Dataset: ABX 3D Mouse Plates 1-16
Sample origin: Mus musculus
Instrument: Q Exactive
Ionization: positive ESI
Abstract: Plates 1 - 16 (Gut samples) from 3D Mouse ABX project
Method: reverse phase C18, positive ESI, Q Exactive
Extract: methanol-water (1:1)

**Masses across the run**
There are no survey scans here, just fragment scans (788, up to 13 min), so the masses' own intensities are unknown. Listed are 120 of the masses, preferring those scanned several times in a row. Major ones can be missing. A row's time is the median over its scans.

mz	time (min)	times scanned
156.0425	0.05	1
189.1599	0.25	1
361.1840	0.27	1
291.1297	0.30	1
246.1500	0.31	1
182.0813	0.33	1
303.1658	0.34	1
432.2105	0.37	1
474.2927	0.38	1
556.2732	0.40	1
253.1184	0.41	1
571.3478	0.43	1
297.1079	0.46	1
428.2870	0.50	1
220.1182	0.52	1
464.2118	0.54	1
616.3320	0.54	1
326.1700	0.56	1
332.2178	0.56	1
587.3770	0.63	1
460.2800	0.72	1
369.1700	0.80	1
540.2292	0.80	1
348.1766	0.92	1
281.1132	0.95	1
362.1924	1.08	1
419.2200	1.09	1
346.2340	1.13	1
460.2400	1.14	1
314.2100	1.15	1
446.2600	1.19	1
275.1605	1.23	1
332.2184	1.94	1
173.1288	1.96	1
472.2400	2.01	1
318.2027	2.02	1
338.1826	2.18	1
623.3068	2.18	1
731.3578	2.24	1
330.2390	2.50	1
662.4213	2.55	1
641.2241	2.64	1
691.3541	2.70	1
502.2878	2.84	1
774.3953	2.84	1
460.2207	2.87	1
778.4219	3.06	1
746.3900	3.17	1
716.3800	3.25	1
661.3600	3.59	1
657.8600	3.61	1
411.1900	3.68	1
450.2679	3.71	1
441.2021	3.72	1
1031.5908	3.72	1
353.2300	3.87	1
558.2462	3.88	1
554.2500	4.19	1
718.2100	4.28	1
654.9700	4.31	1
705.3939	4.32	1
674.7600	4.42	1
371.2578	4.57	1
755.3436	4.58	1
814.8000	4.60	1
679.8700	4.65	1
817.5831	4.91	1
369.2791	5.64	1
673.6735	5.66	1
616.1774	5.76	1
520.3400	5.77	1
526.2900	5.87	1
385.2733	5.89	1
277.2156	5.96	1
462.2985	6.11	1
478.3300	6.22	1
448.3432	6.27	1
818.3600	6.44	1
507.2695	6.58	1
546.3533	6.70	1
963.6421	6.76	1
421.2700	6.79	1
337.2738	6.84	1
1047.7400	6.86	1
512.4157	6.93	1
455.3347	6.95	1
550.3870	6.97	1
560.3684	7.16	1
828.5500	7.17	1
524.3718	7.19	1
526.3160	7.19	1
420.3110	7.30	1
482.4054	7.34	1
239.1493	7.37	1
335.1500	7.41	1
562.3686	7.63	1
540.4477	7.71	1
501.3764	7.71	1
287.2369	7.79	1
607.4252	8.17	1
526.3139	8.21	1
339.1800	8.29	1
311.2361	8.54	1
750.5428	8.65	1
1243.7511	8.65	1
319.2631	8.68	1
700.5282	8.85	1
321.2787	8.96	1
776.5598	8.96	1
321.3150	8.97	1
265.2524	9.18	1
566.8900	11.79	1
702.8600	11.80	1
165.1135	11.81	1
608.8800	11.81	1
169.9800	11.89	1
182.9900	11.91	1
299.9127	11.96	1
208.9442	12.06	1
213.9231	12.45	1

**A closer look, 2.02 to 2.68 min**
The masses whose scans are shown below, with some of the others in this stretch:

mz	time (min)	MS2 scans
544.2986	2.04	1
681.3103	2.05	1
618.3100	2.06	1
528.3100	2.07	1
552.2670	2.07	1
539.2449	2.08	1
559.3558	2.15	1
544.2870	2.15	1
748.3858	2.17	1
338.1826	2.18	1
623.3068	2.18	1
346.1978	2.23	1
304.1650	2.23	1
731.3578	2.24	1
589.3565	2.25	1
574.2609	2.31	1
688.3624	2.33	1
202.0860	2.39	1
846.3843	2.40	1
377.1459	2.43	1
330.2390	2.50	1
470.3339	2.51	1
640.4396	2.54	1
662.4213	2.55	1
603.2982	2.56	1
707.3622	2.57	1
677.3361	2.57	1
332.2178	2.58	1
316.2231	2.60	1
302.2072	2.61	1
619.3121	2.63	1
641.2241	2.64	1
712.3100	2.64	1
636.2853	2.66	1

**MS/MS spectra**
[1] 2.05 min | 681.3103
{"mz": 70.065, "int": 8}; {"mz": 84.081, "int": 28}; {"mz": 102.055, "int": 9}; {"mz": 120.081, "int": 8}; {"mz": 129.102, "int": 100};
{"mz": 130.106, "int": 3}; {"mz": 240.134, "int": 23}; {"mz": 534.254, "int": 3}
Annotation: C30H45N6O12+; most likely C30H44N6O12 as [M+H]+. No structure assigned. This scan alone may not settle the call. Estimated probability 0.84.
Peaks:
- 240.134 C11H18N3O3+
- 120.081 C8H10N+
- 102.055 C4H8NO2+
- 84.081 C5H10N+
- 70.065 C4H8N+

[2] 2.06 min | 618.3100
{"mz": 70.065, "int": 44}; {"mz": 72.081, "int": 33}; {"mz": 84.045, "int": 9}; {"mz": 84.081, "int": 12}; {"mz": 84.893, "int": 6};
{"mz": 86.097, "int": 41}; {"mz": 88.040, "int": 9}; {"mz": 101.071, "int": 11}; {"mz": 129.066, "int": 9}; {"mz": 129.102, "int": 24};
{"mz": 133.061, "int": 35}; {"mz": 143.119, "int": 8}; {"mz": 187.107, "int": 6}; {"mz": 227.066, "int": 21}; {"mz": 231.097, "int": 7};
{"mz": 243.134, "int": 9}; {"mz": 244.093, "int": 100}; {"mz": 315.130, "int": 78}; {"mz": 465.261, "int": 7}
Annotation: C25H44N7O11+; most likely C25H43N7O11 as [M+H]+. No structure assigned. Estimated probability 0.88.
Candidates for C25H43N7O11 [M+H]+, with the chance of each:
- CC(NC(=O)C(CCC(N)=O)NC(=O)C(N)CC(=O)O)C(=O)NC(C(=O)NC(CO)C(=O)NC(C(=O)O)C(C)C)C(C)C (in silico) (0.15)
- something else (0.85)
Peaks:
- 243.134 C11H19N2O4+
- 231.097 C9H15N2O5+
- 227.066 C9H11N2O5+
- 143.119 C7H15N2O+
- 133.061 C4H9N2O3+
- 129.066 C5H9N2O2+
- 101.071 C4H9N2O+
- 88.040 C3H6NO2+
- 86.097 C5H12N+
- 84.081 C5H10N+
- 84.045 C4H6NO+
- 72.081 C4H10N+
- 70.065 C4H8N+

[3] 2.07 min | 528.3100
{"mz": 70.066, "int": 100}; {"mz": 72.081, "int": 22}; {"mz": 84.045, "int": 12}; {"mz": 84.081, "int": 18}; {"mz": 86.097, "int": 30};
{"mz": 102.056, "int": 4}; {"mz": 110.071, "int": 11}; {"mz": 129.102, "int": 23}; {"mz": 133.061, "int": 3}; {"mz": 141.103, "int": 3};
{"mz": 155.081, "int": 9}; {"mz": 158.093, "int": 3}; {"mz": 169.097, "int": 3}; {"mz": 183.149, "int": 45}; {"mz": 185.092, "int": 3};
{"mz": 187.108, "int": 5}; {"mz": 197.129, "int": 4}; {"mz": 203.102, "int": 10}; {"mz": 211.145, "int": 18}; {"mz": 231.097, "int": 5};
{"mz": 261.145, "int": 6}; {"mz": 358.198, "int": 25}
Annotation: Fragments with one fitting formula: 110.071 C5H8N3+, 86.097 C5H12N+, 84.081 C5H10N+, 84.045 C4H6NO+, 72.081 C4H10N+, 70.066 C4H8N+. Often a marker: 86.097 (leucine or isoleucine immonium), 84.081 (lysine or pipecolate immonium), 70.066 (proline immonium); isomers are possible. Ranked ion formulas (unconfirmed): C26H46N3O6S+ 0.47. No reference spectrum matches.

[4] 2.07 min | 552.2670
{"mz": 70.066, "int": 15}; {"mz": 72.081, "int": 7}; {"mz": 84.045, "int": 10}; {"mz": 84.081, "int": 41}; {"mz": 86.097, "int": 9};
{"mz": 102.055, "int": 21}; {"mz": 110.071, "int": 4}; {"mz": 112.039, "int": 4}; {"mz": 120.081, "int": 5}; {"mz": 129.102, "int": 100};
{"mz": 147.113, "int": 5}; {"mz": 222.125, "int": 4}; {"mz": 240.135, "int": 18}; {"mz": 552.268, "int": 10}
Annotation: The ion is C25H38N5O9+. This scan alone may not settle the call. Estimated probability 0.94.
Peaks:
- 552.268 C25H38N5O9+ (precursor)
- 240.135 C11H18N3O3+
- 222.125 C11H16N3O2+
- 147.113 C6H15N2O2+
- 120.081 C8H10N+
- 112.039 C5H6NO2+
- 110.071 C5H8N3+
- 102.055 C4H8NO2+
- 86.097 C5H12N+
- 84.081 C5H10N+
- 84.045 C4H6NO+
- 72.081 C4H10N+
- 70.066 C4H8N+

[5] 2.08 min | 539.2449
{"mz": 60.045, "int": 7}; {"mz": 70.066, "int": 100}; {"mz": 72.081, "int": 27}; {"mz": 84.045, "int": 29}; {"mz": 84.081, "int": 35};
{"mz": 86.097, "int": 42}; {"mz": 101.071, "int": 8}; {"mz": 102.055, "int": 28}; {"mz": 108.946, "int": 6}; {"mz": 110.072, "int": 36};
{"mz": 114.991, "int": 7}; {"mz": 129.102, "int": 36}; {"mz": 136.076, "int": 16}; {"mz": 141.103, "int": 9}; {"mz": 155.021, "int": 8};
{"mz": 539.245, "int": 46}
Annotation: Fragments with one fitting formula: 141.103 C7H13N2O+, 136.076 C8H10NO+, 110.072 C5H8N3+, 102.055 C4H8NO2+, 101.071 C4H9N2O+, 86.097 C5H12N+, 84.081 C5H10N+, 84.045 C4H6NO+, 72.081 C4H10N+, 70.066 C4H8N+, 60.045 C2H6NO+. Often a marker: 136.076 (tyrosine immonium), 110.072 (histidine immonium), 86.097 (leucine or isoleucine immonium); isomers are possible. Ranked ion formulas (unconfirmed): C35H31N4O2+ 0.08. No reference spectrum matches.

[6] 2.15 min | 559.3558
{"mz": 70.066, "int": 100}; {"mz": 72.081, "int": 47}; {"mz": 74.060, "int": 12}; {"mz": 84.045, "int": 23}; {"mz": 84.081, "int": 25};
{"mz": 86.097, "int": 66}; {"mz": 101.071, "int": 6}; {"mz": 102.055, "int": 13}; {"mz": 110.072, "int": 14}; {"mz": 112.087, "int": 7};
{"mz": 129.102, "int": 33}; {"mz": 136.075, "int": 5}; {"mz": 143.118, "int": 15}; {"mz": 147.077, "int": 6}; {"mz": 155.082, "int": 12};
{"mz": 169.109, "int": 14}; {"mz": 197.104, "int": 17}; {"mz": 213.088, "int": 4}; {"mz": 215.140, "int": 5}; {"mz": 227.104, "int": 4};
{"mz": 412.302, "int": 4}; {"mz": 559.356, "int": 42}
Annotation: Fragments with one fitting formula: 169.109 C7H13N4O+, 155.082 C7H11N2O2+, 147.077 C5H11N2O3+, 143.118 C7H15N2O+, 112.087 C5H10N3+, 102.055 C4H8NO2+, 101.071 C4H9N2O+, 86.097 C5H12N+, 84.081 C5H10N+, 84.045 C4H6NO+, 74.060 C3H8NO+, 72.081 C4H10N+, 70.066 C4H8N+. Often a marker: 86.097 (leucine or isoleucine immonium), 84.081 (lysine or pipecolate immonium), 84.045 (glutamate or glutamine fragment); isomers are possible. No confident formula. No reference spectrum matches.

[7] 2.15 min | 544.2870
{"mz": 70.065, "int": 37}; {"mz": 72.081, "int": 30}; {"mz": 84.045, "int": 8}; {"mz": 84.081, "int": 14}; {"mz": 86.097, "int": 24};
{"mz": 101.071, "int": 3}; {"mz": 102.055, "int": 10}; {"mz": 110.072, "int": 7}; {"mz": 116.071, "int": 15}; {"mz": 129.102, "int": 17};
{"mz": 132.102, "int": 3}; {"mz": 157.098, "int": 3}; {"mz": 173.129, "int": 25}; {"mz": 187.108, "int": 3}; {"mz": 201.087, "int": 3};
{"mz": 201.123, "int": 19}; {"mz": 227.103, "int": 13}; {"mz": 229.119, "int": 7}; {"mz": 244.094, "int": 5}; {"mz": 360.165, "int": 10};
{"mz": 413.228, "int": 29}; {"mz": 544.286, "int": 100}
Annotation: Fragments with one fitting formula: 173.129 C8H17N2O2+, 157.098 C7H13N2O2+, 132.102 C6H14NO2+, 116.071 C5H10NO2+, 110.072 C5H8N3+, 102.055 C4H8NO2+, 101.071 C4H9N2O+, 86.097 C5H12N+, 84.081 C5H10N+, 84.045 C4H6NO+, 72.081 C4H10N+, 70.065 C4H8N+. Often a marker: 110.072 (histidine immonium), 86.097 (leucine or isoleucine immonium), 84.081 (lysine or pipecolate immonium); isomers are possible. Ranked ion formulas (unconfirmed): C25H42N3O10+ 0.38. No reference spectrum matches.

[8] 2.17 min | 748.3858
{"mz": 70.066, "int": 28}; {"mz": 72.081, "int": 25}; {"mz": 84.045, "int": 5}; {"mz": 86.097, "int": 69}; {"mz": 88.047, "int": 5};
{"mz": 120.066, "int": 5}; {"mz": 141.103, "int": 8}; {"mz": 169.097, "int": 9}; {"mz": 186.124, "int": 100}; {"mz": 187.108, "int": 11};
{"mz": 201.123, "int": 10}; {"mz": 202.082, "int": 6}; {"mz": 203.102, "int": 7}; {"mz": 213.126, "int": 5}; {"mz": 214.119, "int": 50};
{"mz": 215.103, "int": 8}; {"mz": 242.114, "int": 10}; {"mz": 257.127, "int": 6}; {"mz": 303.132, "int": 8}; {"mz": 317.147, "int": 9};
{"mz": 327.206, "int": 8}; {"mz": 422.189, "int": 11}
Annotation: Fragments with one fitting formula: 169.097 C8H13N2O2+, 141.103 C7H13N2O+, 86.097 C5H12N+, 72.081 C4H10N+, 70.066 C4H8N+. Often a marker: 86.097 (leucine or isoleucine immonium), 70.066 (proline immonium); isomers are possible. Ranked ion formulas (unconfirmed): C34H58N3O15+ 0.17. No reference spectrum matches.

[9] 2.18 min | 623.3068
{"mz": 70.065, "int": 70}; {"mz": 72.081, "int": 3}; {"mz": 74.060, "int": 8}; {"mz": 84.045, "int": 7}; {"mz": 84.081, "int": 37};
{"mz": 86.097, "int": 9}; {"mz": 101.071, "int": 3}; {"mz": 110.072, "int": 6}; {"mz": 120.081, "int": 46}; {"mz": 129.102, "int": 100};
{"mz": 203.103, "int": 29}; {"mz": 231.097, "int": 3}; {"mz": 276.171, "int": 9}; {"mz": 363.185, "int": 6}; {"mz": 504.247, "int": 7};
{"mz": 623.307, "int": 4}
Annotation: Ion formula probably C28H43N6O10+. This scan alone may not settle the call. Estimated probability 0.55.
Peaks:
- 623.307 C28H43N6O10+ (precursor)
- 504.247 C24H34N5O7+
- 363.185 C9H27N6O9+
- 276.171 C15H22N3O2+
- 203.103 C8H15N2O4+
- 120.081 C8H10N+
- 110.072 C5H8N3+
- 86.097 C5H12N+
- 84.081 C5H10N+
- 84.045 C4H6NO+
- 74.060 C3H8NO+
- 70.065 C4H8N+

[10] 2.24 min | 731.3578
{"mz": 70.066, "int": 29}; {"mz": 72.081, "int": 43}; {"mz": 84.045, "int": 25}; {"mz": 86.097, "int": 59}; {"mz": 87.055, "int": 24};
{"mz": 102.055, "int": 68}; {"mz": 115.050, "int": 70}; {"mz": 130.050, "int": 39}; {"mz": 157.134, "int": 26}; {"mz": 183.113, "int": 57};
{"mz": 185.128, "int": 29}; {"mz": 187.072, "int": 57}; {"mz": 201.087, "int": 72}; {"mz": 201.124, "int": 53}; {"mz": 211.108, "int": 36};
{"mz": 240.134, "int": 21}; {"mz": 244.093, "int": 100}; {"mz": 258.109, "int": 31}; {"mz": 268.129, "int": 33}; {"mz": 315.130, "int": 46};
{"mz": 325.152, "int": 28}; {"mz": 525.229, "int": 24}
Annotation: C30H51N8O13+; most likely C30H50N8O13 as [M+H]+. No structure assigned. Estimated probability 0.84.
Peaks:
- 268.129 C12H18N3O4+
- 258.109 C10H16N3O5+
- 244.093 C9H14N3O5+
- 240.134 C11H18N3O3+
- 211.108 C10H15N2O3+
- 201.124 C9H17N2O3+
- 201.087 C8H13N2O4+
- 187.072 C7H11N2O4+
- 185.128 C9H17N2O2+
- 183.113 C9H15N2O2+
- 157.134 C8H17N2O+
- 130.050 C5H8NO3+
- 115.050 C4H7N2O2+
- 102.055 C4H8NO2+
- 87.055 C3H7N2O+
- 86.097 C5H12N+
- 84.045 C4H6NO+
- 72.081 C4H10N+
- 70.066 C4H8N+

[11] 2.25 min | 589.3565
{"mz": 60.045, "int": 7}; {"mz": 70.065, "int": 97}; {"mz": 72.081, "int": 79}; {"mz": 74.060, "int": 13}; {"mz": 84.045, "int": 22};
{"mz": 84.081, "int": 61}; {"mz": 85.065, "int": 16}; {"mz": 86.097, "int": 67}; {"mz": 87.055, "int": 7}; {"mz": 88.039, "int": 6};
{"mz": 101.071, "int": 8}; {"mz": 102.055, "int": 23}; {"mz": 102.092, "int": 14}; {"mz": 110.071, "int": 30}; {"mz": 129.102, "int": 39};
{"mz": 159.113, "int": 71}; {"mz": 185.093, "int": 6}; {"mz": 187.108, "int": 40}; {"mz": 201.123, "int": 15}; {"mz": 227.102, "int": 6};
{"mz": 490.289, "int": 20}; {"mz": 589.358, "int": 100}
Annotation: Fragments with one fitting formula: 159.113 C7H15N2O2+, 110.071 C5H8N3+, 102.092 C5H12NO+, 102.055 C4H8NO2+, 101.071 C4H9N2O+, 88.039 C3H6NO2+, 87.055 C3H7N2O+, 86.097 C5H12N+, 85.065 C5H9O+, 84.081 C5H10N+, 84.045 C4H6NO+, 74.060 C3H8NO+, 72.081 C4H10N+, 70.065 C4H8N+, 60.045 C2H6NO+. Often a marker: 110.071 (histidine immonium), 86.097 (leucine or isoleucine immonium), 84.081 (lysine or pipecolate immonium); isomers are possible. Ranked ion formulas (unconfirmed): C26H49N6O9+ 0.15. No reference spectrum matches.

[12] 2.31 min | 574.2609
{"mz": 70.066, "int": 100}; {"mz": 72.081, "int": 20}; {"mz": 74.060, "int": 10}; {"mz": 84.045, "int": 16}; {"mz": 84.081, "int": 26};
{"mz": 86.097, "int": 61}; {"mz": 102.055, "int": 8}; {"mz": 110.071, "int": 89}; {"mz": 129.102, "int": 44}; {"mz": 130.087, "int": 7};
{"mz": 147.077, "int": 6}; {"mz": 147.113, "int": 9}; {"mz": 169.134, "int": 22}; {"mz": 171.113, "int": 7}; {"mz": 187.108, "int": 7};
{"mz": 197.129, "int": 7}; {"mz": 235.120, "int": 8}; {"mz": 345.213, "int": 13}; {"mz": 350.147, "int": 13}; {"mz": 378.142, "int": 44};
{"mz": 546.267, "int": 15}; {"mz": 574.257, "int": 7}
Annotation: Ion formula probably C24H37N7NaO8+. Another ion of the same compound would help confirm this. Estimated probability 0.75.
Peaks:
- 574.257 C24H37N7NaO8+ (precursor)
- 546.267 C23H37N7NaO7+ loss of CO
- 345.213 C15H29N4O5+
- 235.120 C11H15N4O2+
- 197.129 C10H17N2O2+
- 187.108 C8H15N2O3+
- 171.113 C8H15N2O2+
- 169.134 C9H17N2O+
- 147.113 C6H15N2O2+
- 147.077 C5H11N2O3+
- 130.087 C6H12NO2+
- 110.071 C5H8N3+
- 102.055 C4H8NO2+
- 86.097 C5H12N+
- 84.081 C5H10N+
- 84.045 C4H6NO+
- 74.060 C3H8NO+
- 72.081 C4H10N+
- 70.066 C4H8N+

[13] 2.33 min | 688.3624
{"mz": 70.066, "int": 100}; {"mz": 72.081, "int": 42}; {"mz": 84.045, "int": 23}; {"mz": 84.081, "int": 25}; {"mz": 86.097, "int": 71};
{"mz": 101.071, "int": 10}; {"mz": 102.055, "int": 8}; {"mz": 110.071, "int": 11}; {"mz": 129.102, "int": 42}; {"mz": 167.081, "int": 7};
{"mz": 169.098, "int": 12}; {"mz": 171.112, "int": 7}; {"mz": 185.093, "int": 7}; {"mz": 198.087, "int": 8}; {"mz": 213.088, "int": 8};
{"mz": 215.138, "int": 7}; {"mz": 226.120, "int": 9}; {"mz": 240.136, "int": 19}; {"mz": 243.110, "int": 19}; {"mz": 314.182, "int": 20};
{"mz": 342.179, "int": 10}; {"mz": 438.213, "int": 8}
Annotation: Fragments with one fitting formula: 169.098 C8H13N2O2+, 110.071 C5H8N3+, 102.055 C4H8NO2+, 101.071 C4H9N2O+, 86.097 C5H12N+, 84.081 C5H10N+, 84.045 C4H6NO+, 72.081 C4H10N+, 70.066 C4H8N+. Often a marker: 86.097 (leucine or isoleucine immonium), 84.081 (lysine or pipecolate immonium), 84.045 (glutamate or glutamine fragment); isomers are possible. No confident formula. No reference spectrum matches.

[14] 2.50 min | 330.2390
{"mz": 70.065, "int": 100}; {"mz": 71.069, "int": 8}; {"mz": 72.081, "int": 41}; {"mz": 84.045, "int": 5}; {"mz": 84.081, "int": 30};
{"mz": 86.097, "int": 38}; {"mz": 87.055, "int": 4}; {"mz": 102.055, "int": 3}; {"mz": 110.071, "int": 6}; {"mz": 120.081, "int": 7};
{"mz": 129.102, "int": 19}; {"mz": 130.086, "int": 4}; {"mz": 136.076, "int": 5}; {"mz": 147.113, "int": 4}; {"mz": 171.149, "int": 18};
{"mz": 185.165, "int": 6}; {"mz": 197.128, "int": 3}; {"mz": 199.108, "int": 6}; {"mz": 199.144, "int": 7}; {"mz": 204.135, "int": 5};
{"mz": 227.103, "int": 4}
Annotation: C16H32N3O4+; most likely C16H31N3O4 as [M+H]+. No structure assigned. Estimated probability 0.97.
Candidates for C16H31N3O4 [M+H]+, with the chance of each:
- Val-Val-Ile, CCC(C)C(NC(=O)C(NC(=O)C(N)C(C)C)C(C)C)C(=O)O (0.11)
- something else (0.89)
Peaks:
- 204.135 C8H18N3O3+
- 199.144 C10H19N2O2+
- 199.108 C9H15N2O3+
- 185.165 C10H21N2O+
- 171.149 C9H19N2O+
- 147.113 C6H15N2O2+
- 136.076 C8H10NO+
- 130.086 C6H12NO2+
- 120.081 C8H10N+
- 110.071 C5H8N3+
- 86.097 C5H12N+
- 84.081 C5H10N+
- 84.045 C4H6NO+
- 72.081 C4H10N+
- 70.065 C4H8N+

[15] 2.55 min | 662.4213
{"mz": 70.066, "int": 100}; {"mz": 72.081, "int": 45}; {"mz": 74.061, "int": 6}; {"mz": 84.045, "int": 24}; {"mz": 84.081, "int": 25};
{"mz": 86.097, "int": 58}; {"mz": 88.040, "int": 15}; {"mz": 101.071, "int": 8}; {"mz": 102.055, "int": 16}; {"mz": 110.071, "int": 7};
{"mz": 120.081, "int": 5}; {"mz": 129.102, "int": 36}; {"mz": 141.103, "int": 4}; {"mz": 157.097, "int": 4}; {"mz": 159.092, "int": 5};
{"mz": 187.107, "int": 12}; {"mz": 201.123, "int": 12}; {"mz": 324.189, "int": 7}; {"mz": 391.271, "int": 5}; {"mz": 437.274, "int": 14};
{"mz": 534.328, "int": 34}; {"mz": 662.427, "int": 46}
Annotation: Ion formula probably C31H57N7NaO7+. Estimated probability 0.68.
Peaks:
- 662.427 C31H57N7NaO7+ (precursor)
- 201.123 C9H17N2O3+
- 187.107 C8H15N2O3+
- 159.092 C10H11N2+
- 157.097 C7H13N2O2+
- 141.103 C7H13N2O+
- 120.081 C8H10N+
- 110.071 C5H8N3+
- 102.055 C4H8NO2+
- 101.071 C4H9N2O+
- 88.040 C3H6NO2+
- 86.097 C5H12N+
- 84.081 C5H10N+
- 84.045 C4H6NO+
- 74.061 C3H8NO+
- 72.081 C4H10N+
- 70.066 C4H8N+

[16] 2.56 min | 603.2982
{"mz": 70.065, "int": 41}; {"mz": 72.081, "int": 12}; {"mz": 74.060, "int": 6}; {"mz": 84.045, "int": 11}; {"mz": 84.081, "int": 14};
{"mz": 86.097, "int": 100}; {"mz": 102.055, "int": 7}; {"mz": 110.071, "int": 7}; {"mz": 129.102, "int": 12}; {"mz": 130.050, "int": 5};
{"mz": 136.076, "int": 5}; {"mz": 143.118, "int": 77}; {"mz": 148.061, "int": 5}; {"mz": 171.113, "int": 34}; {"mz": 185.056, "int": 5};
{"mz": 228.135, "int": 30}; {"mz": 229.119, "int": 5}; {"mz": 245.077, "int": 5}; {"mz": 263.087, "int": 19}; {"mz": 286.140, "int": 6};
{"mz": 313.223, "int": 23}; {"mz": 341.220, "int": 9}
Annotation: Ion formula probably C25H43N6O11+. Estimated probability 0.71.
Peaks:
- 313.223 C15H29N4O3+
- 286.140 C12H20N3O5+
- 263.087 C9H15N2O7+
- 245.077 C9H13N2O6+
- 228.135 C10H18N3O3+
- 185.056 C7H9N2O4+
- 171.113 C8H15N2O2+
- 148.061 C5H10NO4+
- 143.118 C7H15N2O+
- 136.076 C8H10NO+
- 130.050 C5H8NO3+
- 110.071 C5H8N3+
- 102.055 C4H8NO2+
- 86.097 C5H12N+
- 84.081 C5H10N+
- 84.045 C4H6NO+
- 74.060 C3H8NO+
- 72.081 C4H10N+
- 70.065 C4H8N+

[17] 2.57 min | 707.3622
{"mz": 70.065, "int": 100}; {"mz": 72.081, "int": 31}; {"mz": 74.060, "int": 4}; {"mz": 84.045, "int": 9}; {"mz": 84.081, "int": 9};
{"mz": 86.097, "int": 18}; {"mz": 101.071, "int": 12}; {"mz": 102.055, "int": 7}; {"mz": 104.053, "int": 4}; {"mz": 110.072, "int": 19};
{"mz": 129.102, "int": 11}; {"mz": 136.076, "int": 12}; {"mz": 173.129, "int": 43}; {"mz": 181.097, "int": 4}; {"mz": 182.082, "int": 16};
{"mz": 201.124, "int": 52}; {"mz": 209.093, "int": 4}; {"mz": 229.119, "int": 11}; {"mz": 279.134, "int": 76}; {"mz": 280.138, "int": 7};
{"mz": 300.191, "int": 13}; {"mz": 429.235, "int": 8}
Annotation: Ion formula probably C31H52N6NaO11+. Another ion of the same compound would help confirm this. Estimated probability 0.65.
Peaks:
- 201.124 C9H17N2O3+
- 182.082 C9H12NO3+
- 181.097 C9H13N2O2+
- 173.129 C8H17N2O2+
- 136.076 C8H10NO+
- 110.072 C5H8N3+
- 102.055 C4H8NO2+
- 101.071 C4H9N2O+
- 86.097 C5H12N+
- 84.081 C5H10N+
- 84.045 C4H6NO+
- 74.060 C3H8NO+
- 72.081 C4H10N+
- 70.065 C4H8N+

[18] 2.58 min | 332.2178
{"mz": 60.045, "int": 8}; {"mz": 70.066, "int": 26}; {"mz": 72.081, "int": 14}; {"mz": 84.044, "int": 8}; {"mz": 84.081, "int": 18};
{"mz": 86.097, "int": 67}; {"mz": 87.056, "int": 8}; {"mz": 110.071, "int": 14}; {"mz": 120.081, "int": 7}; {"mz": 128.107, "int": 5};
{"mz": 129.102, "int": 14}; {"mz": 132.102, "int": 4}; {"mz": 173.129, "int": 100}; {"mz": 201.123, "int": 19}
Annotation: C15H30N3O5+; most likely C15H29N3O5 as [M+H]+. No structure assigned. Estimated probability 0.95.
Candidates for C15H29N3O5 [M+H]+, with the chance of each:
- Ser-Ile-Ile, CCC(C)C(NC(=O)C(NC(=O)C(N)CO)C(C)CC)C(=O)O (0.16)
- Ser-Ile-Leu, CCC(C)C(NC(=O)C(N)CO)C(=O)NC(CC(C)C)C(=O)O (0.10)
- Ser-Leu-Leu, CC(C)CC(NC(=O)C(CC(C)C)NC(=O)C(N)CO)C(=O)O (0.04)
- Ser-Leu-Ile, CCC(C)C(NC(=O)C(CC(C)C)NC(=O)C(N)CO)C(=O)O (0.04)
- something else (0.66)
Peaks:
- 201.123 C9H17N2O3+
- 173.129 C8H17N2O2+
- 132.102 C6H14NO2+
- 128.107 C7H14NO+
- 120.081 C8H10N+
- 110.071 C5H8N3+
- 87.056 C3H7N2O+
- 86.097 C5H12N+
- 84.081 C5H10N+
- 84.044 C4H6NO+
- 72.081 C4H10N+
- 70.066 C4H8N+
- 60.045 C2H6NO+

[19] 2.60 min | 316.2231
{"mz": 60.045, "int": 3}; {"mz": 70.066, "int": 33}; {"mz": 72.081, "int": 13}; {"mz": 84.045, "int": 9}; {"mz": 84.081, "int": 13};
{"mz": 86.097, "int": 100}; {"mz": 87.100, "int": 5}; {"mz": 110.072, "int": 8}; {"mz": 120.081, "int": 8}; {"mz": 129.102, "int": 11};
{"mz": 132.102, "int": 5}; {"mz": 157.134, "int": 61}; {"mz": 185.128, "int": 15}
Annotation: [M+H]+ of C15H29N3O4; a weak lead is Ala-Leu-Ile, CCC(C)C(NC(=O)C(CC(C)C)NC(=O)C(C)N)C(=O)O or something close to it. Estimated probability 0.51.
Peaks:
- 185.128 C9H17N2O2+
- 157.134 C8H17N2O+
- 132.102 C6H14NO2+
- 120.081 C8H10N+
- 110.072 C5H8N3+
- 86.097 C5H12N+
- 84.081 C5H10N+
- 84.045 C4H6NO+
- 72.081 C4H10N+
- 70.066 C4H8N+

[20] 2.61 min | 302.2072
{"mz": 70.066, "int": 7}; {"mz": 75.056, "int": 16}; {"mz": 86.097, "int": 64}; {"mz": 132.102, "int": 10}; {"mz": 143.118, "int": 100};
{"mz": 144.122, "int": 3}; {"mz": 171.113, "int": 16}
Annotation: C14H28N3O4+; most likely C14H27N3O4 as [M+H]+. No structure assigned. Estimated probability 0.99.
Candidates for C14H27N3O4 [M+H]+, with the chance of each:
- Gly-Ile-Ile, CCC(C)C(NC(=O)C(NC(=O)CN)C(C)CC)C(=O)O (0.17)
- Gly-Leu-Ile, CCC(C)C(NC(=O)C(CC(C)C)NC(=O)CN)C(=O)O (0.05)
- Gly-Ile-Leu, CCC(C)C(NC(=O)CN)C(=O)NC(CC(C)C)C(=O)O (0.04)
- something else (0.74)
Peaks:
- 171.113 C8H15N2O2+
- 143.118 C7H15N2O+
- 132.102 C6H14NO2+
- 86.097 C5H12N+
- 75.056 C2H7N2O+
- 70.066 C4H8N+

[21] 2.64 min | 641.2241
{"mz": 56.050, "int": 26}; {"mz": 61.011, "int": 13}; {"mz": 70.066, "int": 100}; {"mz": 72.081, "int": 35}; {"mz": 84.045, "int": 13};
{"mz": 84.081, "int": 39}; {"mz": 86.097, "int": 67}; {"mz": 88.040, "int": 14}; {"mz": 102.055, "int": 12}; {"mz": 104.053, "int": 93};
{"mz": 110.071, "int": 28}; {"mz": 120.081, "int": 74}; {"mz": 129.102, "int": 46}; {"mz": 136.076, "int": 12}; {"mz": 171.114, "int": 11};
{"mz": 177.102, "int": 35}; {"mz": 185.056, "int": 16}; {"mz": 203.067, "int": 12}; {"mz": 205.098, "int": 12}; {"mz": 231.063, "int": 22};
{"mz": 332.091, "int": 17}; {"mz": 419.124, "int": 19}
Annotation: C26H37N6O11S+; most likely C26H36N6O11S as [M+H]+. No structure assigned. Estimated probability 0.86.
Candidates for C26H36N6O11S [M+H]+, with the chance of each:
- CSCCC(NC(=O)C(CC(=O)O)NC(=O)C(N)CC(=O)O)C(=O)NCC(=O)NC(Cc1ccccc1)C(=O)NCC(=O)O (in silico) (0.17)
- something else (0.83)
Peaks:
- 231.063 C9H7N6O2+
- 205.098 C11H13N2O2+
- 185.056 C7H9N2O4+
- 177.102 C10H13N2O+
- 171.114 C8H15N2O2+
- 136.076 C8H10NO+
- 120.081 C8H10N+
- 110.071 C5H8N3+
- 104.053 C4H10NS+
- 102.055 C4H8NO2+
- 88.040 C3H6NO2+
- 86.097 C5H12N+
- 84.081 C5H10N+
- 84.045 C4H6NO+
- 72.081 C4H10N+
- 70.066 C4H8N+
- 61.011 C2H5S+
- 56.050 C3H6N+

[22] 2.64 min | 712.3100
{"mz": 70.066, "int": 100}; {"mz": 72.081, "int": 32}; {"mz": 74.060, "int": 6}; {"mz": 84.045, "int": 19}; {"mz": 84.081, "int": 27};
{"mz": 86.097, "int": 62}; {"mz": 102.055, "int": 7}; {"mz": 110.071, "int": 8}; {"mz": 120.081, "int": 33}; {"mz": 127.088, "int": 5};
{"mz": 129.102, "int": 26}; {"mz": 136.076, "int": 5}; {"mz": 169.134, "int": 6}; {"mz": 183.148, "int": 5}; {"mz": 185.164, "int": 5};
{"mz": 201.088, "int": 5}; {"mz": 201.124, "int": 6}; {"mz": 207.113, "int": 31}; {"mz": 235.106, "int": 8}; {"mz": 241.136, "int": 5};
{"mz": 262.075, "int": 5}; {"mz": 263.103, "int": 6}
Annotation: Fragments with one fitting formula: 169.134 C9H17N2O+, 136.076 C8H10NO+, 120.081 C8H10N+, 110.071 C5H8N3+, 102.055 C4H8NO2+, 86.097 C5H12N+, 84.081 C5H10N+, 84.045 C4H6NO+, 74.060 C3H8NO+, 72.081 C4H10N+, 70.066 C4H8N+. Often a marker: 120.081 (phenylalanine immonium), 86.097 (leucine or isoleucine immonium), 84.081 (lysine or pipecolate immonium); isomers are possible. No confident formula. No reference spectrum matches.

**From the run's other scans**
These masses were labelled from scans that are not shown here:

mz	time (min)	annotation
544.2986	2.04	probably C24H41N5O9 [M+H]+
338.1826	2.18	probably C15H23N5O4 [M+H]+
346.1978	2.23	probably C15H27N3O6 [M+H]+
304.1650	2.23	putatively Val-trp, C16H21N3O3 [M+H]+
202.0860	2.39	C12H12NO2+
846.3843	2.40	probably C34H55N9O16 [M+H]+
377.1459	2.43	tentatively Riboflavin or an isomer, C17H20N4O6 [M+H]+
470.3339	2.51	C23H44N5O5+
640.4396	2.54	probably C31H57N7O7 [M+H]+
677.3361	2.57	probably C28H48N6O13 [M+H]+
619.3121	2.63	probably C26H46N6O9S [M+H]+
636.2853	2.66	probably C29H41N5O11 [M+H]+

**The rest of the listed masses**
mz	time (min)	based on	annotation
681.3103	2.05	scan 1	probably C30H44N6O12 [M+H]+
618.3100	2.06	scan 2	probably C25H43N7O11 [M+H]+
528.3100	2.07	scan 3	unknown
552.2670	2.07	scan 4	probably C25H38N5O9+
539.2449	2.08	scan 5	unknown
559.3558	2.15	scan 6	unknown
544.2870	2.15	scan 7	unknown
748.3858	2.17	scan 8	unknown
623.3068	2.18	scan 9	tentatively C28H43N6O10+
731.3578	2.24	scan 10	probably C30H50N8O13 [M+H]+
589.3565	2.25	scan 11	unknown
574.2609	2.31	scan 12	tentatively C24H37N7NaO8+
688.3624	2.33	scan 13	unknown
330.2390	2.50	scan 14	probably C16H31N3O4 [M+H]+
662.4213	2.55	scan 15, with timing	probably [M+Na]+ of the molecule that gives 640.4396 (C31H57N7O7)
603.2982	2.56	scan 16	tentatively C25H43N6O11+
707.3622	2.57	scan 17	tentatively C31H52N6NaO11+
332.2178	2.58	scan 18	probably C15H29N3O5 [M+H]+
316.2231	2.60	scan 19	tentatively Ala-Leu-Ile or an isomer, C15H29N3O4 [M+H]+
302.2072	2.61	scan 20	probably C14H27N3O4 [M+H]+
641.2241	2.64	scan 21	probably C26H36N6O11S [M+H]+
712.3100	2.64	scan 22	unknown

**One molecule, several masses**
- At 2.54 min, 2 masses probably come from one molecule, C31H57N7O7: 640.4396 [M+H]+ and 662.4213 [M+Na]+.